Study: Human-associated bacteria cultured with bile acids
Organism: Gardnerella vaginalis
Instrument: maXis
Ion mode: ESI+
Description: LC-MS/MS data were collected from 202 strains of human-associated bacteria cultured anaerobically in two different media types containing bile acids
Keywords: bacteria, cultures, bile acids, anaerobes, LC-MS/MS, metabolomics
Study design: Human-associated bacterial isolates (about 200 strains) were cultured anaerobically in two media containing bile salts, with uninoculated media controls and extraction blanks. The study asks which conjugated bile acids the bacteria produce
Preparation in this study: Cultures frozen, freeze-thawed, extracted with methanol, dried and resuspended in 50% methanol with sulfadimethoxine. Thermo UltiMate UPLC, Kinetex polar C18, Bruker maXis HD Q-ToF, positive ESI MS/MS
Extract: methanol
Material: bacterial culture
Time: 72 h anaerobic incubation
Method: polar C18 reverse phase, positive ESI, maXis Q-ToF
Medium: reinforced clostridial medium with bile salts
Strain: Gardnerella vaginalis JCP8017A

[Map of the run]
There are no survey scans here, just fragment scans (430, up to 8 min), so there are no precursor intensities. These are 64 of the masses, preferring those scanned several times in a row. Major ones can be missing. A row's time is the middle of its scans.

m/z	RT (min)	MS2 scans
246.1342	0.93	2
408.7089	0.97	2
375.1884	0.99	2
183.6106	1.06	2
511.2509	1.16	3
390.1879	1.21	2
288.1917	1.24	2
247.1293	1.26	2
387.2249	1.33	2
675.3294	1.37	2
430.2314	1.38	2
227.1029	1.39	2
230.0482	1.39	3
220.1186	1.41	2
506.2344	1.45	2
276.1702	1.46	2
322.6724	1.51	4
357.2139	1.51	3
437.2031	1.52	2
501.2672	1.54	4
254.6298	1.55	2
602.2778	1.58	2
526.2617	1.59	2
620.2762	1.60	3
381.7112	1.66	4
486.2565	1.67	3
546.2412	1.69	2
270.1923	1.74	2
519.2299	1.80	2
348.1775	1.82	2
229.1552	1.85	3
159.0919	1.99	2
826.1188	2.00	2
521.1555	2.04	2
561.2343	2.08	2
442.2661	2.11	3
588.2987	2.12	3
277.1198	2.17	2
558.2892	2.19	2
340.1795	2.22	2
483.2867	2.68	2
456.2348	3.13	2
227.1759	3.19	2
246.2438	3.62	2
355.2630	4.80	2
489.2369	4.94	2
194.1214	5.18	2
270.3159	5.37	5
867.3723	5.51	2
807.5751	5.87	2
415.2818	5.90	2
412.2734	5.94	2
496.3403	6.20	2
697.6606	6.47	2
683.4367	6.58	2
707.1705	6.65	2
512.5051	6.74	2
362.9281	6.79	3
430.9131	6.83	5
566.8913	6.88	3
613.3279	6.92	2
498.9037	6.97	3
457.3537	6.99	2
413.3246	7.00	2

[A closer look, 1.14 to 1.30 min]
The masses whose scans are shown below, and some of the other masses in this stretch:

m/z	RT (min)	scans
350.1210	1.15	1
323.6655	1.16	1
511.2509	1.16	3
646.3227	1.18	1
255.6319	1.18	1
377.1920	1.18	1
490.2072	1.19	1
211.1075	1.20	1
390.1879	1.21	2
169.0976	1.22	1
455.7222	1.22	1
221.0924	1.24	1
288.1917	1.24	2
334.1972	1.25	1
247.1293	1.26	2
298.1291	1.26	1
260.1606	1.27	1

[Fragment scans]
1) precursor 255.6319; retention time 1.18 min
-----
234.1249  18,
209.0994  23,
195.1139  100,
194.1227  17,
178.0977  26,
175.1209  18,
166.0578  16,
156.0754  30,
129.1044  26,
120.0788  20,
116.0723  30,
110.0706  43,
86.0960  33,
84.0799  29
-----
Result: No confident formula. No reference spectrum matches.

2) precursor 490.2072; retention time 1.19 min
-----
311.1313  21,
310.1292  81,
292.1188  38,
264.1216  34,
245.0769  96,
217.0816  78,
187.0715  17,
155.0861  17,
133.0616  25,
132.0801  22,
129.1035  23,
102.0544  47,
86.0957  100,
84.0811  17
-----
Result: Small ions: 155.0861 C12H11+, 132.0801 C9H10N+, 102.0544 C4H8NO2+, 86.0957 C5H12N+, 84.0811 C5H10N+. Possible markers: 86.0957 (leucine or isoleucine immonium), 84.0811 (lysine or pipecolate immonium). No confident formula. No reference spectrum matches.

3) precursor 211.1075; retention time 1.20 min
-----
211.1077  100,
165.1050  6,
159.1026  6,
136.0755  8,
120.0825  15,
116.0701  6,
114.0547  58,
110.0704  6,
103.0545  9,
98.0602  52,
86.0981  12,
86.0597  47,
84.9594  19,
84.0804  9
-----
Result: Tentatively Cyclic-Pro-hyp, O=C1C2CC(O)CN2C(=O)C2CCCN12 or a related isomer (C10H14N2O3, [M+H]+). Class: Carboxylic acids and derivatives.
Peaks:
  m/z 84.0804 C5H10N+ (loss of C5H5NO3)
  m/z 86.0597 C4H8NO+ (loss of C6H7NO2)
  m/z 98.0602 C5H8NO+ (loss of C5H7NO2)
  m/z 103.0545 C8H7+ (loss of C2H8N2O3)
  m/z 114.0547 C5H8NO2+ (loss of C5H7NO)
  m/z 116.0701 C5H10NO2+ (loss of C5H5NO)
  m/z 136.0755 C8H10NO+ (loss of C2H5NO2)
  m/z 211.1077 precursor

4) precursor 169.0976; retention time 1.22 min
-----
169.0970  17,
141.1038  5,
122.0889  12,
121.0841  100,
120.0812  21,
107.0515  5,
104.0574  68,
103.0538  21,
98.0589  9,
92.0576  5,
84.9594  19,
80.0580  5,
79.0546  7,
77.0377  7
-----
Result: Ion formula probably C8H13N2O2+. Some main peaks are unassigned, so the spectrum may be mixed.

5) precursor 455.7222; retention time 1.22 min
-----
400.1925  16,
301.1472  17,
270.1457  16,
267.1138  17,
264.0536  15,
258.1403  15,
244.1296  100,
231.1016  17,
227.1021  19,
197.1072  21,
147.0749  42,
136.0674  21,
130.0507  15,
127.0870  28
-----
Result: Small ions: 130.0507 C5H8NO3+, 127.0870 C6H11N2O+. No confident formula. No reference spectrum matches.

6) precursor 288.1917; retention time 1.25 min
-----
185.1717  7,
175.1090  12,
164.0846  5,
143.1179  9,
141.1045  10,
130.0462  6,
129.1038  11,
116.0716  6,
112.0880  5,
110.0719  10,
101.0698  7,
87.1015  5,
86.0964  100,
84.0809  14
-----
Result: Ion C13H26N3O4+, likely [M+H]+ of C13H25N3O4; structure open. Class: Carboxylic acids and derivatives.
Peaks:
  m/z 84.0809 C5H10N+
  m/z 86.0964 C5H12N+
  m/z 110.0719 C5H8N3+ (loss of C8H18O4)
  m/z 116.0716 C5H10NO2+ (loss of C8H16N2O2)
  m/z 143.1179 C7H15N2O+ (loss of C6H11NO3)
Chance of each structure for C13H25N3O4 [M+H]+:
  Leu-Gly-Val, CC(C)CC(N)C(=O)NCC(=O)NC(C(=O)O)C(C)C 8%
  Gly-Ile-Val, CCC(C)C(NC(=O)CN)C(=O)NC(C(=O)O)C(C)C 7%
  Ile-Gly-Val, CCC(C)C(N)C(=O)NCC(=O)NC(C(=O)O)C(C)C 5%
  not listed 80%

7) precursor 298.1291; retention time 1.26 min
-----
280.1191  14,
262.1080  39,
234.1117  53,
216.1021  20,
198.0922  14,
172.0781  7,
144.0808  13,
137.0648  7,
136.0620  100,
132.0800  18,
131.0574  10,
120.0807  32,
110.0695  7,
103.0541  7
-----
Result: Ion C14H20NO6+, likely [M+H]+ of C14H19NO6; structure open.
Peaks:
  m/z 103.0541 C8H7+ (loss of C6H13NO6)
  m/z 120.0807 C8H10N+ (loss of C6H10O6)
  m/z 132.0800 C9H10N+ (loss of C5H10O6)
  m/z 144.0808 C10H10N+ (loss of C4H10O6)
  m/z 198.0922 C13H12NO+
  m/z 216.1021 C13H14NO2+
  m/z 234.1117 C13H16NO3+ (loss of CH2O2 + H2O)
  m/z 262.1080 C14H16NO4+ (loss of 2 H2O)
  m/z 280.1191 C14H18NO5+ (loss of H2O)
Chance of each structure for C14H19NO6 [M+H]+:
  O=C(O)C(Cc1ccccc1)NCC1(O)OCC(O)C1O 38%
  O=CC(O)C(O)C(O)CNC(Cc1ccccc1)C(=O)O (in silico) 3%
  not listed 59%

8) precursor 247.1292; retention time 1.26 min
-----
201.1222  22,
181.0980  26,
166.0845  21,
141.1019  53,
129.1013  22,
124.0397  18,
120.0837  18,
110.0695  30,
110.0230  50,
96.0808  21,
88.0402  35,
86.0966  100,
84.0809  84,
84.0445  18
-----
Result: Likely aspartylleucine, CC(C)CC(NC(=O)C(N)CC(=O)O)C(=O)O or a close isomer (C10H18N2O5, [M+H]+). Class: Carboxylic acids and derivatives.
Peaks:
  m/z 84.0445 C4H6NO+ (loss of C6H13NO4)
  m/z 84.0809 C5H10N+ (loss of C5H9NO5)
  m/z 86.0966 C5H12N+ (loss of C5H7NO5)
  m/z 88.0402 C3H6NO2+ (loss of C7H13NO3)
  m/z 96.0808 C6H10N+ (loss of C4H9NO5)
  m/z 110.0230 C5H4NO2+
  m/z 124.0397 C6H6NO2+
  m/z 129.1013 C6H13N2O+ (loss of C4H6O4)
  m/z 141.1019 C7H13N2O+ (loss of C3H6O4)
  m/z 181.0980 C9H13N2O2+
  m/z 201.1222 C9H17N2O3+ (loss of CH2O2)
Chance of each structure for C10H18N2O5 [M+H]+:
  aspartylleucine, CC(C)CC(NC(=O)C(N)CC(=O)O)C(=O)O 36%
  Asp-Ile, CCC(C)C(NC(=O)C(N)CC(=O)O)C(=O)O 4%
  not listed 60%

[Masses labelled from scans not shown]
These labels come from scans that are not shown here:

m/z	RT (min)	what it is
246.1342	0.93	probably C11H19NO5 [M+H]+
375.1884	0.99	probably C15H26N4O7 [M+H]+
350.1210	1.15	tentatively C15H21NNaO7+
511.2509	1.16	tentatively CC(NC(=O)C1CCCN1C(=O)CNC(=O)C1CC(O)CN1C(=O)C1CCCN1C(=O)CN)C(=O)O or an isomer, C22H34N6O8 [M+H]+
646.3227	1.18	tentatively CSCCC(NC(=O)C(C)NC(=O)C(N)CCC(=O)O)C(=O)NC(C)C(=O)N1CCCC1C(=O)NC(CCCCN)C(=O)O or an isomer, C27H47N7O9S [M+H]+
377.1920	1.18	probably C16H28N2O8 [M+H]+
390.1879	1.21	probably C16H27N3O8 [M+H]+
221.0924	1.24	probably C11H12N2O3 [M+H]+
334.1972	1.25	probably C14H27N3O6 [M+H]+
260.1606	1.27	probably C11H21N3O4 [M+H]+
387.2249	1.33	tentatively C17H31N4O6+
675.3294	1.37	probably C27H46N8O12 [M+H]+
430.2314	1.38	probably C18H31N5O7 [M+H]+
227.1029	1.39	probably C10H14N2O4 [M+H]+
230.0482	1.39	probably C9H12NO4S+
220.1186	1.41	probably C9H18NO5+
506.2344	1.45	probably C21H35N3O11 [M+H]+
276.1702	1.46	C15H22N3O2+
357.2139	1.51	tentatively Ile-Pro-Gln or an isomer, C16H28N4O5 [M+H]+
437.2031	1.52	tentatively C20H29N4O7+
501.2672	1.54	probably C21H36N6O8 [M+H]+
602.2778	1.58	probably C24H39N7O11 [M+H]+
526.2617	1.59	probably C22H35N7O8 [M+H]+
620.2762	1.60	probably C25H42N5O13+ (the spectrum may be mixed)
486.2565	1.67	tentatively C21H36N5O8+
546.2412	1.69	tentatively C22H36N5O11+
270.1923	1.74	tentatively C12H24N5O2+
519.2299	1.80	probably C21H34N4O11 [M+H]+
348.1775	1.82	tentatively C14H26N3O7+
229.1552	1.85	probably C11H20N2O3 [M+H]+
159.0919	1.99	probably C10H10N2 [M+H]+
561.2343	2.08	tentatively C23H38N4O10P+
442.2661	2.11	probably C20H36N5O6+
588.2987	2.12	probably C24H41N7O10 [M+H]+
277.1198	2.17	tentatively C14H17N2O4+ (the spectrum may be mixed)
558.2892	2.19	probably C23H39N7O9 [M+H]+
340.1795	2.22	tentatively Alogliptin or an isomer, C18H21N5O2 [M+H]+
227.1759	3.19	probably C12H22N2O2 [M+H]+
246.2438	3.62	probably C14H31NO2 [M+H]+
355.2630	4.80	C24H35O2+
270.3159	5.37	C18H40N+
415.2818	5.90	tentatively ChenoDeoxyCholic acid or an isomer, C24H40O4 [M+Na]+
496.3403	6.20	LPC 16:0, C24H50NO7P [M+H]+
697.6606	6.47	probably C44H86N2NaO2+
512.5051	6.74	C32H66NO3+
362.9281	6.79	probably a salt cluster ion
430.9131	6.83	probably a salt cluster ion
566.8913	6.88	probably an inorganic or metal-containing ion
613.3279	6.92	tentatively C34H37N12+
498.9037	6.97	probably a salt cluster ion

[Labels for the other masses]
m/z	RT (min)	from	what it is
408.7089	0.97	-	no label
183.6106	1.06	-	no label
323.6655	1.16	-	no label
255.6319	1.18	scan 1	no label
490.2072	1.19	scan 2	no label
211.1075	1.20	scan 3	tentatively Cyclic-Pro-hyp or an isomer, C10H14N2O3 [M+H]+
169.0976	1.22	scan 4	tentatively C8H13N2O2+ (the spectrum may be mixed)
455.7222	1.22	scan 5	no label
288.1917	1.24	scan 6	probably C13H25N3O4 [M+H]+
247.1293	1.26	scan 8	likely aspartylleucine or an isomer, C10H18N2O5 [M+H]+
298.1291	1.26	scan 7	probably C14H19NO6 [M+H]+
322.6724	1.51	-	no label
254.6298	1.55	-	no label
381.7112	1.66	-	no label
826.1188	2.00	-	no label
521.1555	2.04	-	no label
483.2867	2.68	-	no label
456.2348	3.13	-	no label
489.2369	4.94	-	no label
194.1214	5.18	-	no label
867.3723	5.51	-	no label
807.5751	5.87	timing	probably [2M+Na]+ of the molecule that gives 415.2818 (tentatively ChenoDeoxyCholic acid or an isomer)
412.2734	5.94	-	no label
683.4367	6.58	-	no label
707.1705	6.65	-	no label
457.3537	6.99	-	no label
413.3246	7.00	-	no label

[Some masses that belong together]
- At 5.90 min, 2 masses probably come from one molecule, tentatively ChenoDeoxyCholic acid or an isomer (C24H40O4): 415.2818 [M+Na]+ and 807.5751 [2M+Na]+.